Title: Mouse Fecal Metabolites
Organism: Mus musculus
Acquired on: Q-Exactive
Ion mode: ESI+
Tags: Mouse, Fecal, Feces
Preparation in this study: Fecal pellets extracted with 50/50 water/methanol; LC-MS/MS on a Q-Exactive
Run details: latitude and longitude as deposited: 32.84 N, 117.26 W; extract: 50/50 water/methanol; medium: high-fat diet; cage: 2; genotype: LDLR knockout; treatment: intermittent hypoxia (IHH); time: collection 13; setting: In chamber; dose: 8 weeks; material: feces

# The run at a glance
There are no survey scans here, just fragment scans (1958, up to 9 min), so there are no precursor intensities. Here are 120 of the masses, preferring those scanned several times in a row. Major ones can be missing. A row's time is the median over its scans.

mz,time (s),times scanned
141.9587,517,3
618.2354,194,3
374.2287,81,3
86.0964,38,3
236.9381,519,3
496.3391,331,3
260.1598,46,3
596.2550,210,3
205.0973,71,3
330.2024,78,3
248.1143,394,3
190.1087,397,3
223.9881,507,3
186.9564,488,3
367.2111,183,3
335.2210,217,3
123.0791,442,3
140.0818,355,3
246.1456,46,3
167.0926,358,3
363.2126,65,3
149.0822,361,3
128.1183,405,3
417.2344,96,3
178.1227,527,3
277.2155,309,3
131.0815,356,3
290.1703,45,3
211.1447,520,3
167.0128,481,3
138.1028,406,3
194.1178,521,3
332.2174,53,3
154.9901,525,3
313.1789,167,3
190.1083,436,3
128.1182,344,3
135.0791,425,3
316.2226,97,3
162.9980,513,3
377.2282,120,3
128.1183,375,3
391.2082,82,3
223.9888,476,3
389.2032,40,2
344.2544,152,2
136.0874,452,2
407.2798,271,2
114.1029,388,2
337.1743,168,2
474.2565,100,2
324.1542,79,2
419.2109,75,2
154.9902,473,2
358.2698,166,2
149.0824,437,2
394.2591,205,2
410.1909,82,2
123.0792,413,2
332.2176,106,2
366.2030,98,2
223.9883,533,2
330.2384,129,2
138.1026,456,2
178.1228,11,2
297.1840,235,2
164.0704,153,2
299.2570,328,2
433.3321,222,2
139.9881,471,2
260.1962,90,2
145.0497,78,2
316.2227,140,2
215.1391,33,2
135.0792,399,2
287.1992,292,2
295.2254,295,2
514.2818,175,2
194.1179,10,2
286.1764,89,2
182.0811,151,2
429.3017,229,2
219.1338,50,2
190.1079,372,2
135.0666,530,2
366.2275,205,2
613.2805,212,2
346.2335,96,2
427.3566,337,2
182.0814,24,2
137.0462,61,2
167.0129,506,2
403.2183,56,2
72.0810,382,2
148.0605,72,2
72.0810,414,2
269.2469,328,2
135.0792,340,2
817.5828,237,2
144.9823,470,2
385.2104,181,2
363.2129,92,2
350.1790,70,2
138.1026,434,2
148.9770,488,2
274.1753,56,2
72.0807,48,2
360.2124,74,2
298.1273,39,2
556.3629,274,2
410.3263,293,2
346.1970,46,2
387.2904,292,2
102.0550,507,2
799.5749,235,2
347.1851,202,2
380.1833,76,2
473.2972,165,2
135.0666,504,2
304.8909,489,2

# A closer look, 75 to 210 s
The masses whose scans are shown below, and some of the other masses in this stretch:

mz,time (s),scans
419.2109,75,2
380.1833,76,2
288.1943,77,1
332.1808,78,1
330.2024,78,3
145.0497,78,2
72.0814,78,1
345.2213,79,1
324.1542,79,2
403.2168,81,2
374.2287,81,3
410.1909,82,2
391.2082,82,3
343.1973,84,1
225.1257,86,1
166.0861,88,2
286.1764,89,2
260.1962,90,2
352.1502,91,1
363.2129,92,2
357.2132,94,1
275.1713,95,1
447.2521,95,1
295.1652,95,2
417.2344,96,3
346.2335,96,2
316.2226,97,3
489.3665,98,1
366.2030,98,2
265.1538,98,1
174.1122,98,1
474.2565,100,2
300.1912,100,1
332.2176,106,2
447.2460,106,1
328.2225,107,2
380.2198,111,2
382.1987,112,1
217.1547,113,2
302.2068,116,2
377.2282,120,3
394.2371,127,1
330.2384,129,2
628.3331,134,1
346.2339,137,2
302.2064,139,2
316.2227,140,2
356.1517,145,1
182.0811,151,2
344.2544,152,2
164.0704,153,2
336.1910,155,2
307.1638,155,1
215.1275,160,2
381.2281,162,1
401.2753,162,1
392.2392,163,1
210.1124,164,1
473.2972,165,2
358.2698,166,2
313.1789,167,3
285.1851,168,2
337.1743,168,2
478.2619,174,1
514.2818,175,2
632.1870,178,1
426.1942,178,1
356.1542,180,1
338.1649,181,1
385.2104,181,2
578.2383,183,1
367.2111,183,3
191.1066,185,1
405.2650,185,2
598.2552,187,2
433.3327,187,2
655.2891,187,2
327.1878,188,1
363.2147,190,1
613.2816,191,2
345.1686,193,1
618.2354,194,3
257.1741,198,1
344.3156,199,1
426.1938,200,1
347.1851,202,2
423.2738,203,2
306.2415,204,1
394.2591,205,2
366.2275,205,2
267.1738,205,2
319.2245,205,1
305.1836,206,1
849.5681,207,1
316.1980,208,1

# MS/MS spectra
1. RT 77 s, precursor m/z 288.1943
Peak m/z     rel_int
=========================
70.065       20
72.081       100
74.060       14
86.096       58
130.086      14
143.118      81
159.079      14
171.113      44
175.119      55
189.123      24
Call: Low-mass fragments fit 86.096 C5H12N+, 74.060 C3H8NO+, 72.081 C4H10N+, 70.065 C4H8N+.

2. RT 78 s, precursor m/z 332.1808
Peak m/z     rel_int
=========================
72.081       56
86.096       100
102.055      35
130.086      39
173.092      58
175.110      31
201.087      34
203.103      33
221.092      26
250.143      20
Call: C14H26N3O6+; most likely C14H25N3O6 as [M+H]+. No structure assigned.
Peaks:
  221.092 = C11H13N2O3+
  203.103 = C8H15N2O4+
  201.087 = C8H13N2O4+
  173.092 = C7H13N2O3+
  130.086 = C6H12NO2+
  102.055 = C4H8NO2+
  86.096 = C5H12N+
  72.081 = C4H10N+

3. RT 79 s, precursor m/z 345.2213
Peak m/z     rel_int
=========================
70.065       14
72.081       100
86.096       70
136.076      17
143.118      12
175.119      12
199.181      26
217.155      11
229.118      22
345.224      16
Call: Low-mass fragments fit 86.096 C5H12N+, 72.081 C4H10N+, 70.065 C4H8N+.

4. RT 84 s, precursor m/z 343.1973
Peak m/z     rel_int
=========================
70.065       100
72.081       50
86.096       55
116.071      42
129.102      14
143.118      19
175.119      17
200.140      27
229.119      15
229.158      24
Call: C15H27N4O5+; most likely C15H26N4O5 as [M+H]+. No structure assigned. Class: Carboxylic acids and derivatives.
Structure candidates for C15H26N4O5 [M+H]+, most likely first:
  Asn-Ile-Pro, CCC(C)C(NC(=O)C(N)CC(N)=O)C(=O)N1CCCC1C(=O)O, p=0.11
  Asn-Leu-Pro, CC(C)CC(NC(=O)C(N)CC(N)=O)C(=O)N1CCCC1C(=O)O, p=0.06
  other, p=0.83
Peaks:
  229.119 = C10H17N2O4+
  200.140 = C9H18N3O2+
  175.119 = C6H15N4O2+
  143.118 = C7H15N2O+
  129.102 = C6H13N2O+
  116.071 = C5H10NO2+
  86.096 = C5H12N+
  72.081 = C4H10N+
  70.065 = C4H8N+

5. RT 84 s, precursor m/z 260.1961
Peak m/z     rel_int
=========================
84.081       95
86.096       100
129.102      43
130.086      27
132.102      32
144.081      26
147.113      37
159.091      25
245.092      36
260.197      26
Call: C12H26N3O3+; most likely C12H25N3O3 as [M+H]+. No structure assigned. Class: Carboxylic acids and derivatives.
Structure candidates for C12H25N3O3 [M+H]+, most likely first:
  isoleucyl-lysine, CCC(C)C(N)C(=O)NC(CCCCN)C(=O)O, p=0.10
  other, p=0.90
Peaks:
  260.197 = C12H26N3O3+ (precursor)
  147.113 = C6H15N2O2+
  132.102 = C6H14NO2+
  130.086 = C6H12NO2+
  129.102 = C6H13N2O+
  86.096 = C5H12N+
  84.081 = C5H10N+

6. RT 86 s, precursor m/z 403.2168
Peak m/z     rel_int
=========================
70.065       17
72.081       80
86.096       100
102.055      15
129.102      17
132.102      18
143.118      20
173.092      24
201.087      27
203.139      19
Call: C17H31N4O7+; most likely C17H30N4O7 as [M+H]+. No structure assigned.
Peaks:
  203.139 = C9H19N2O3+
  201.087 = C8H13N2O4+
  173.092 = C7H13N2O3+
  143.118 = C7H15N2O+
  132.102 = C6H14NO2+
  129.102 = C6H13N2O+
  102.055 = C4H8NO2+
  86.096 = C5H12N+
  72.081 = C4H10N+
  70.065 = C4H8N+

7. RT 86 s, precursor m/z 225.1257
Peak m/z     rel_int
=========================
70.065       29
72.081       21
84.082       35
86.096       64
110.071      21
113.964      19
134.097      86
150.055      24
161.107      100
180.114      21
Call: Low-mass fragments fit 86.096 C5H12N+, 84.082 C5H10N+, 72.081 C4H10N+.

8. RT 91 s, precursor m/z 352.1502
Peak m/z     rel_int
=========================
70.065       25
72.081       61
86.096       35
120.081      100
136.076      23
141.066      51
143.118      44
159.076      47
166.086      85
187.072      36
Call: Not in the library, but it fragments like Glu-Val-Phe (CC(C)C(NC(=O)C(N)CCC(=O)O)C(=O)NC(Cc1ccccc1)C(=O)O) offset by -42.0470 = -C3H6. That gives C16H21N3O6 ([M+H]+). Treat the relationship as a lead only.
Peaks:
  187.072 = C7H11N2O4+
  166.086 = C9H12NO2+
  159.076 = C6H11N2O3+
  143.118 = C7H15N2O+
  141.066 = C6H9N2O2+
  136.076 = C8H10NO+
  120.081 = C8H10N+
  86.096 = C5H12N+
  72.081 = C4H10N+
  70.065 = C4H8N+

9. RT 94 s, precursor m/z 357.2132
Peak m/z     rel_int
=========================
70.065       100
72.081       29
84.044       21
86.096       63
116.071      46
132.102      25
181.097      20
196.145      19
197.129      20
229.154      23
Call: C16H29N4O5+; most likely C16H28N4O5 as [M+H]+. No structure assigned. Class: Carboxylic acids and derivatives.
Structure candidates for C16H28N4O5 [M+H]+, most likely first:
  Gln-Ile-Pro, CCC(C)C(NC(=O)C(N)CCC(N)=O)C(=O)N1CCCC1C(=O)O, p=0.14
  Gln-Leu-Pro, CC(C)CC(NC(=O)C(N)CCC(N)=O)C(=O)N1CCCC1C(=O)O, p=0.08
  other, p=0.78
Peaks:
  229.154 = C11H21N2O3+
  197.129 = C10H17N2O2+
  196.145 = C10H18N3O+
  181.097 = C9H13N2O2+
  132.102 = C6H14NO2+
  116.071 = C5H10NO2+
  86.096 = C5H12N+
  84.044 = C4H6NO+
  72.081 = C4H10N+
  70.065 = C4H8N+

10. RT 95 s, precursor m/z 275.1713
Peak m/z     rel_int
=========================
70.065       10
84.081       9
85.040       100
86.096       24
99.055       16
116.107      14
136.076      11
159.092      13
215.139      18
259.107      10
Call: Formula only (level 4): C11H22N4O4, [M+H]+.
Peaks:
  215.139 = C10H19N2O3+
  159.092 = C10H11N2+
  136.076 = C8H10NO+
  116.107 = C6H14NO+
  99.055 = C4H7N2O+
  86.096 = C5H12N+
  85.040 = C3H5N2O+
  84.081 = C5H10N+
  70.065 = C4H8N+

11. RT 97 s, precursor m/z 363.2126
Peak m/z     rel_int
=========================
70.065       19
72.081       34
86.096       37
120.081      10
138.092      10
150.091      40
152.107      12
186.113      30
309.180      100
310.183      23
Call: C16H31N2O7+; most likely C16H30N2O7 as [M+H]+. No structure assigned. Class: Carboxylic acids and derivatives.
Peaks:
  309.180 = C16H25N2O4+
  186.113 = C9H16NO3+
  152.107 = C9H14NO+
  150.091 = C9H12NO+
  138.092 = C8H12NO+
  120.081 = C8H10N+
  86.096 = C5H12N+
  72.081 = C4H10N+
  70.065 = C4H8N+

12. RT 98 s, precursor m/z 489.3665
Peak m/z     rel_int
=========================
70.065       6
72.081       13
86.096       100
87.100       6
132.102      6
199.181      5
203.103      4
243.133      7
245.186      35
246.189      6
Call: The ion is C24H49N4O6+. Class: Carboxylic acids and derivatives.
Structure candidates for C12H24N2O3 [2M+H]+, most likely first:
  H-Leu-Ile-OH, CCC(C)C(NC(=O)C(N)CC(C)C)C(=O)O, p=0.27
  Leucylleucine, CC(C)CC(N)C(=O)NC(CC(C)C)C(=O)O, p=0.13
  Isoleucylisoleucine, CCC(C)C(N)C(=O)NC(C(=O)O)C(C)CC, p=0.11
  H-Ile-Leu-OH, CCC(C)C(N)C(=O)NC(CC(C)C)C(=O)O, p=0.09
  other, p=0.40
Peaks:
  245.186 = C12H25N2O3+
  243.133 = C11H19N2O4+
  203.103 = C8H15N2O4+
  199.181 = C11H23N2O+
  132.102 = C6H14NO2+
  86.096 = C5H12N+
  72.081 = C4H10N+
  70.065 = C4H8N+

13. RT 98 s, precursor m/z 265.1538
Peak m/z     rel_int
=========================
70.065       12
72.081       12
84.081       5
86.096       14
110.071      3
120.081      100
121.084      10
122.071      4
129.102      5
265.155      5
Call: Tentative: Phenylalanylvaline (C14H20N2O3, [M+H]+), CC(C)C(NC(=O)C(N)Cc1ccccc1)C(=O)O, or a close isomer.
Peaks:
  265.155 = C14H21N2O3+ (precursor)
  129.102 = C6H13N2O+
  120.081 = C8H10N+
  86.096 = C5H12N+
  84.081 = C5H10N+
  72.081 = C4H10N+
  70.065 = C4H8N+

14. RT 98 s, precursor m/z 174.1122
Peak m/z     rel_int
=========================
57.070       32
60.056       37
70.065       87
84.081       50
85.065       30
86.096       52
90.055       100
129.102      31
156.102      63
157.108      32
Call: C8H16NO3+; most likely C8H15NO3 as [M+H]+. No structure assigned. Class: Carboxylic acids and derivatives.
Peaks:
  156.102 = C8H14NO2+
  90.055 = C3H8NO2+
  86.096 = C5H12N+
  85.065 = C5H9O+
  84.081 = C5H10N+
  70.065 = C4H8N+
  57.070 = C4H9+

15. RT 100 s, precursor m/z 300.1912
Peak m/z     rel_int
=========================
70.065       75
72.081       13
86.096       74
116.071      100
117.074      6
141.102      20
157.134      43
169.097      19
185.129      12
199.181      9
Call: C14H26N3O4+; most likely C14H25N3O4 as [M+H]+. No structure assigned. Class: Carboxylic acids and derivatives.
Structure candidates for C14H25N3O4 [M+H]+, most likely first:
  Ala-Ile-Pro, CCC(C)C(NC(=O)C(C)N)C(=O)N1CCCC1C(=O)O, p=0.50
  Ala-Leu-Pro, CC(C)CC(NC(=O)C(C)N)C(=O)N1CCCC1C(=O)O, p=0.04
  Leu-Ala-Pro, CC(C)CC(N)C(=O)NC(C)C(=O)N1CCCC1C(=O)O, p=0.03
  other, p=0.43
Peaks:
  199.181 = C11H23N2O+
  185.129 = C9H17N2O2+
  169.097 = C8H13N2O2+
  157.134 = C8H17N2O+
  141.102 = C7H13N2O+
  116.071 = C5H10NO2+
  86.096 = C5H12N+
  72.081 = C4H10N+
  70.065 = C4H8N+

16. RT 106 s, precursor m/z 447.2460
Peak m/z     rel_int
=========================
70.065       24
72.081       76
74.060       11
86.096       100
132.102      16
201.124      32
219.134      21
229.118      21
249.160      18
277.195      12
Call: C19H35N4O8+; most likely C19H34N4O8 as [M+H]+. No structure assigned.
Peaks:
  249.160 = C14H21N2O2+
  229.118 = C10H17N2O4+
  219.134 = C9H19N2O4+
  201.124 = C9H17N2O3+
  132.102 = C6H14NO2+
  86.096 = C5H12N+
  74.060 = C3H8NO+
  72.081 = C4H10N+
  70.065 = C4H8N+

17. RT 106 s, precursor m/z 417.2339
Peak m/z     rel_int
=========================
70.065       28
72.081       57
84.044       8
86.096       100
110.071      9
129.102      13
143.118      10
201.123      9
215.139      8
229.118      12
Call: C18H33N4O7+; most likely C18H32N4O7 as [M+H]+. No structure assigned. Class: Polypeptides.
Peaks:
  229.118 = C10H17N2O4+
  215.139 = C10H19N2O3+
  201.123 = C9H17N2O3+
  143.118 = C7H15N2O+
  129.102 = C6H13N2O+
  110.071 = C5H8N3+
  86.096 = C5H12N+
  84.044 = C4H6NO+
  72.081 = C4H10N+
  70.065 = C4H8N+

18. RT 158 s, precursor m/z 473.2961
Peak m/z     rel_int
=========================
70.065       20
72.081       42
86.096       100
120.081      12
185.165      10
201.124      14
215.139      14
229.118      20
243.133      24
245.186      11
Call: C22H41N4O7+; most likely C22H40N4O7 as [M+H]+. No structure assigned.
Peaks:
  245.186 = C12H25N2O3+
  243.133 = C11H19N2O4+
  229.118 = C10H17N2O4+
  215.139 = C10H19N2O3+
  201.124 = C9H17N2O3+
  185.165 = C10H21N2O+
  120.081 = C8H10N+
  86.096 = C5H12N+
  72.081 = C4H10N+
  70.065 = C4H8N+

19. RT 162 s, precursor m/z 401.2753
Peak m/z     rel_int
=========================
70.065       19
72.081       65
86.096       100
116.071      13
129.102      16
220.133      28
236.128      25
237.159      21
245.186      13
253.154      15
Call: C19H37N4O5+; most likely C19H36N4O5 as [M+H]+. No structure assigned. Class: Polypeptides. A better scan would help confirm this.
Peaks:
  253.154 = C13H21N2O3+
  245.186 = C12H25N2O3+
  237.159 = C13H21N2O2+
  220.133 = C13H18NO2+
  129.102 = C6H13N2O+
  116.071 = C5H10NO2+
  86.096 = C5H12N+
  72.081 = C4H10N+
  70.065 = C4H8N+

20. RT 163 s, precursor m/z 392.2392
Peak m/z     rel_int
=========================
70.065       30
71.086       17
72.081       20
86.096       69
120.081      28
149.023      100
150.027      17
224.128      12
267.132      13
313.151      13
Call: Low-mass fragments fit 120.081 C8H10N+, 86.096 C5H12N+, 72.081 C4H10N+, 71.086 C5H11+, 70.065 C4H8N+.

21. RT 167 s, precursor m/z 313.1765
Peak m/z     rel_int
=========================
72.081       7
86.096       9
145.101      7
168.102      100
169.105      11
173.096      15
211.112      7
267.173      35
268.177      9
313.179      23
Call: Tentative composition C20H25O3+. Some main peaks are unassigned, so the spectrum may be mixed.

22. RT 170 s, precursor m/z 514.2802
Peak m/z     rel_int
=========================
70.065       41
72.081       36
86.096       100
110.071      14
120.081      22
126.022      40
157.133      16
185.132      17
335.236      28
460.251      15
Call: Tentative composition C26H44NO7S+. A better scan would help confirm this.
Peaks:
  460.251 = C26H38NO4S+
  335.236 = C24H31O+
  185.132 = C14H17+
  126.022 = C2H8NO3S+
  120.081 = C8H10N+
  86.096 = C5H12N+
  72.081 = C4H10N+
  70.065 = C4H8N+

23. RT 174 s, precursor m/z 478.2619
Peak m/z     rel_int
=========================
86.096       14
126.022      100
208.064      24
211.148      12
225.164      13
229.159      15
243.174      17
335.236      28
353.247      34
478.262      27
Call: Likely CC(CCC(=O)NCCS(=O)(=O)O)C1CCC2C3C(O)CC4CC(=O)CCC4(C)C3CC(O)C12C or a close isomer (C26H43NO7S, [M+H-2H2O]+). Class: Steroids and steroid derivatives.
Peaks:
  478.262 = C26H40NO5S+ (precursor)
  353.247 = C24H33O2+
  335.236 = C24H31O+
  243.174 = C17H23O+
  229.159 = C16H21O+
  225.164 = C17H21+
  211.148 = C16H19+
  208.064 = C7H14NO4S+
  126.022 = C2H8NO3S+
  86.096 = C5H12N+

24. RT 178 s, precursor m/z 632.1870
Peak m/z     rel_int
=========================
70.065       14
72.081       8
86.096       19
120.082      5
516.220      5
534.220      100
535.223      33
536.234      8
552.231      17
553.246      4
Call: Mass differences fit SO3 to 552.231. Low-mass fragments fit 86.096 C5H12N+, 72.081 C4H10N+, 70.065 C4H8N+.

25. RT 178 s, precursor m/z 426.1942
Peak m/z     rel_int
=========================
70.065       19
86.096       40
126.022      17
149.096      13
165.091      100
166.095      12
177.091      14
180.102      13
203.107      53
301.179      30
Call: Tentative composition C21H32NO6S+.
Peaks:
  301.179 = C19H25O3+
  203.107 = C13H15O2+
  180.102 = C10H14NO2+
  177.091 = C11H13O2+
  165.091 = C10H13O2+
  149.096 = C10H13O+
  126.022 = C2H8NO3S+
  86.096 = C5H12N+
  70.065 = C4H8N+

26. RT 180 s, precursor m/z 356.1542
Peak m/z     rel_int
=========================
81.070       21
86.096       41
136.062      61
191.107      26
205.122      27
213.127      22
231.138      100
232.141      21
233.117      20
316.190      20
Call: Tentative composition C13H26NO10+. This spectrum alone may not be enough to confirm it. Some main peaks are unassigned, so the spectrum may be mixed.

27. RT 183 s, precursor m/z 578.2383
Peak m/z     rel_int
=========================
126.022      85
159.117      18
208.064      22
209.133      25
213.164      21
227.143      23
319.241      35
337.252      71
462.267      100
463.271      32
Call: [M+H-H2O]+ of C26H45NO10S2; a weak lead is 3-Sulfocholyltaurine, CC(CCC(=O)NCCS(=O)(=O)O)C1CCC2C3C(O)CC4CC(OS(=O)(=O)O)CCC4(C)C3CC(O)C12C or something close to it. Class: Steroids and steroid derivatives.
Structure candidates, most likely first:
  3-Sulfocholyltaurine, CC(CCC(=O)NCCS(=O)(=O)O)C1CCC2C3C(O)CC4CC(OS(=O)(=O)O)CCC4(C)C3CC(O)C12C as [M+H-H2O]+, p=0.20
  CC(CCC(=O)NCCS(=O)(=O)O)C1CCC2C3C(OS(=O)(=O)O)CC4CC(O)CCC4(C)C3CC(O)C12C as [M+H-H2O]+, p=0.07
  CC(CCC(=O)NCCS(=O)(=O)O)C1CCC2C3C(O)C=C4CC(OS(=O)(=O)O)CCC4(C)C3CCC12C as [M+H]+, p=0.06
  other, p=0.67
Peaks:
  337.252 = C24H33O+
  319.241 = C24H31+
  227.143 = C16H19O+
  213.164 = C16H21+
  209.133 = C16H17+
  208.064 = C7H14NO4S+
  159.117 = C12H15+
  126.022 = C2H8NO3S+

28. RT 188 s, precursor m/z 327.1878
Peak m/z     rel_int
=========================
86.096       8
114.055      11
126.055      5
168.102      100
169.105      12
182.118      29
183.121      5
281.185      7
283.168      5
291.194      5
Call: C16H27N2O5+; most likely C16H26N2O5 as [M+H]+. No structure assigned.
Peaks:
  281.185 = C15H25N2O3+
  182.118 = C10H16NO2+
  168.102 = C9H14NO2+
  126.055 = C6H8NO2+
  114.055 = C5H8NO2+
  86.096 = C5H12N+

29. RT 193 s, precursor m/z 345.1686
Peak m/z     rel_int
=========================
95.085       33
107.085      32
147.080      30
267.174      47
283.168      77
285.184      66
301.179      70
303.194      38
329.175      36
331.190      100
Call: Mass differences fit CO2 to 301.179. Low-mass fragments fit 107.085 C8H11+, 95.085 C7H11+.

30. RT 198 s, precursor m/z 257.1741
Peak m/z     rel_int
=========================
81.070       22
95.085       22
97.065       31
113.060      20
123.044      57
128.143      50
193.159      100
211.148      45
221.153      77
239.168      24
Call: C14H25O4+; most likely C14H24O4 as [M+H]+. No structure assigned.
Peaks:
  221.153 = C14H21O2+
  193.159 = C13H21O+
  123.044 = C7H7O2+
  113.060 = C6H9O2+
  97.065 = C6H9O+
  95.085 = C7H11+
  81.070 = C6H9+

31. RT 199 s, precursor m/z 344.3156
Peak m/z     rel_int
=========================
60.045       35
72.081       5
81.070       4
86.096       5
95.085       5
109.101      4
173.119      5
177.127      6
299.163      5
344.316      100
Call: Tentative composition C20H42NO3+.
Peaks:
  344.316 = C20H42NO3+ (precursor)
  177.127 = C12H17O+
  109.101 = C8H13+
  95.085 = C7H11+
  86.096 = C5H12N+
  81.070 = C6H9+
  72.081 = C4H10N+
  60.045 = C2H6NO+

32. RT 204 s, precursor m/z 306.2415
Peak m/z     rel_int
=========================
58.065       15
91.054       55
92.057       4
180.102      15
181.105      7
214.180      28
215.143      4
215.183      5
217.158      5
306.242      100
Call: Tentative composition C19H32NO2+. A better scan would help confirm this.
Peaks:
  306.242 = C19H32NO2+ (precursor)
  217.158 = C15H21O+
  214.180 = C12H24NO2+
  180.102 = C10H14NO2+
  91.054 = C7H7+
  58.065 = C3H8N+

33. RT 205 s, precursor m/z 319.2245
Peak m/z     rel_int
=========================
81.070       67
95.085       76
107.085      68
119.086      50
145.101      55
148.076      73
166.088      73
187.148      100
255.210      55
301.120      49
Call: Mass differences fit CH2O2 + H2O to 255.210. Low-mass fragments fit 145.101 C11H13+, 119.086 C9H11+, 107.085 C8H11+, 95.085 C7H11+, 81.070 C6H9+.

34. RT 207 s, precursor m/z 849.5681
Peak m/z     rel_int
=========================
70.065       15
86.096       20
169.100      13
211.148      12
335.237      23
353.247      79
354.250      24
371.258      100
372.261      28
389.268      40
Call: Low-mass fragments fit 86.096 C5H12N+, 70.065 C4H8N+.

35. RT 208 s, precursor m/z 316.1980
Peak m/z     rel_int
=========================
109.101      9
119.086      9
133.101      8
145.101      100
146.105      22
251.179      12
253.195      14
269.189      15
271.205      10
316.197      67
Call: Tentative composition C20H27O3+. The selected precursor is its M+1 isotope peak.

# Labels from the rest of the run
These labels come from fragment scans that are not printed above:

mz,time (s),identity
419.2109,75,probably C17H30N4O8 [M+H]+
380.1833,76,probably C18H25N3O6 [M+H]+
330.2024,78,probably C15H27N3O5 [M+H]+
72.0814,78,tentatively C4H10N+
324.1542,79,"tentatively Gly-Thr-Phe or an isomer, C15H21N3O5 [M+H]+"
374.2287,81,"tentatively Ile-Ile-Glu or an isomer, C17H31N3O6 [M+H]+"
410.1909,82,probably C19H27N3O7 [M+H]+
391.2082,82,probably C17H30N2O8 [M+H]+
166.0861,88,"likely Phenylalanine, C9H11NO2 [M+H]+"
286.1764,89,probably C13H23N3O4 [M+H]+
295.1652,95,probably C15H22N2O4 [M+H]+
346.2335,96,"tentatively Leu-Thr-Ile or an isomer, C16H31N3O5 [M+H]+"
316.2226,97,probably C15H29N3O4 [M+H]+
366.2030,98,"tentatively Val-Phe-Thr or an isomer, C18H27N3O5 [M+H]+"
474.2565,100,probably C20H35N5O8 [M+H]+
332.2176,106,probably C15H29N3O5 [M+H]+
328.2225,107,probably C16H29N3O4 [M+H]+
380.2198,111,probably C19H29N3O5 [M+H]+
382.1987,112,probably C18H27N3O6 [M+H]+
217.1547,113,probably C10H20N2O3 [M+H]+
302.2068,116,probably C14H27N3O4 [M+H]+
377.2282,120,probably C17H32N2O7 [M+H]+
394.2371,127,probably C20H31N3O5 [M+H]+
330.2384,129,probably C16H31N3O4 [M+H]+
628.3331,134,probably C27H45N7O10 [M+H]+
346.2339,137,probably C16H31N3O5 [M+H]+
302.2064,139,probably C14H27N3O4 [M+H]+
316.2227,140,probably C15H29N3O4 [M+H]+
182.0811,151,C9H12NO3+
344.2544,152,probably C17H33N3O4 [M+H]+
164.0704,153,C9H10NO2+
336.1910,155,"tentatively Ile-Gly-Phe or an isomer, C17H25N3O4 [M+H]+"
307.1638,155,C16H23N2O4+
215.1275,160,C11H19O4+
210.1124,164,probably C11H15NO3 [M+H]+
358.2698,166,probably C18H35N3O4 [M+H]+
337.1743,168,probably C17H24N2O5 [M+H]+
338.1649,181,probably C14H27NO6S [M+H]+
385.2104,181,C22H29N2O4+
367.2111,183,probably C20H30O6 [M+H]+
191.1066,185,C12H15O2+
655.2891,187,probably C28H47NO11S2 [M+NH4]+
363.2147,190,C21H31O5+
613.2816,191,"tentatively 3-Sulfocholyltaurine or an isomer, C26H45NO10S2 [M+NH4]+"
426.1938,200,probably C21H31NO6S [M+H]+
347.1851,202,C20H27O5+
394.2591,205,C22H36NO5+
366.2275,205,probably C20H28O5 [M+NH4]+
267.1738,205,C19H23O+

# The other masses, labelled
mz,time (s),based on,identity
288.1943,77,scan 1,unknown
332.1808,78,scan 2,probably C14H25N3O6 [M+H]+
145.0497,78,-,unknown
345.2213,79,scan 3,unknown
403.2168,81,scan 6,probably C17H30N4O7 [M+H]+
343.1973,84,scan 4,probably C15H26N4O5 [M+H]+
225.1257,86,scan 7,unknown
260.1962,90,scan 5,probably C12H25N3O3 [M+H]+
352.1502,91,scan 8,probably C16H21N3O6 [M+H]+
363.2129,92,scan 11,probably C16H30N2O7 [M+H]+
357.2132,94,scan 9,probably C16H28N4O5 [M+H]+
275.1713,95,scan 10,probably C11H22N4O4 [M+H]+
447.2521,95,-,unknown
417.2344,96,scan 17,probably C18H32N4O7 [M+H]+
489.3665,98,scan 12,C24H49N4O6+
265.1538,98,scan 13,"tentatively Phenylalanylvaline or an isomer, C14H20N2O3 [M+H]+"
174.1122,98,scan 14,probably C8H15NO3 [M+H]+
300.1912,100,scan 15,probably C14H25N3O4 [M+H]+
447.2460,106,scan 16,probably C19H34N4O8 [M+H]+
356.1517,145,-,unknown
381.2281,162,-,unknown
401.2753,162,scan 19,probably C19H36N4O5 [M+H]+
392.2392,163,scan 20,unknown
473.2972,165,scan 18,probably C22H40N4O7 [M+H]+
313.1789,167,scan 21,tentatively C20H25O3+ (the spectrum may be mixed)
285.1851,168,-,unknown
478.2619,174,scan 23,"likely CC(CCC(=O)NCCS(=O)(=O)O)C1CCC2C3C(O)CC4CC(=O)CCC4(C)C3CC(O)C12C or an isomer, C26H43NO7S [M+H-2H2O]+"
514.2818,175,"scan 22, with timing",probably [M+H]+ of the molecule that gives 478.2619 (C26H43NO7S)
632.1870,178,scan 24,unknown
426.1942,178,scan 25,tentatively C21H32NO6S+
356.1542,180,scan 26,tentatively C13H26NO10+ (the spectrum may be mixed)
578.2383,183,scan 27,"tentatively 3-Sulfocholyltaurine or an isomer, C26H45NO10S2 [M+H-H2O]+"
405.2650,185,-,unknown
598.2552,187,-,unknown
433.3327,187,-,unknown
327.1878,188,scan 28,probably C16H26N2O5 [M+H]+
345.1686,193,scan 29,unknown
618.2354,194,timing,probably [M+Na]+ of the molecule that gives 613.2816 (tentatively 3-Sulfocholyltaurine or an isomer)
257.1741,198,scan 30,probably C14H24O4 [M+H]+
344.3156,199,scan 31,tentatively C20H42NO3+
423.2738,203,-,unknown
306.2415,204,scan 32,tentatively C19H32NO2+
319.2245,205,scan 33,unknown
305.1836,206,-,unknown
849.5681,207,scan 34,unknown
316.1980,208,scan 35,perhaps an isotope peak of C20H27O3+

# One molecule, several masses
- At 174 s, 2 masses probably come from one molecule, likely CC(CCC(=O)NCCS(=O)(=O)O)C1CCC2C3C(O)CC4CC(=O)CCC4(C)C3CC(O)C12C or an isomer (C26H43NO7S): 478.2619 [M+H-2H2O]+ and 514.2818 [M+H]+.
- At 191 s, 2 masses probably come from one molecule, tentatively 3-Sulfocholyltaurine or an isomer (C26H45NO10S2): 613.2816 [M+NH4]+ and 618.2354 [M+Na]+.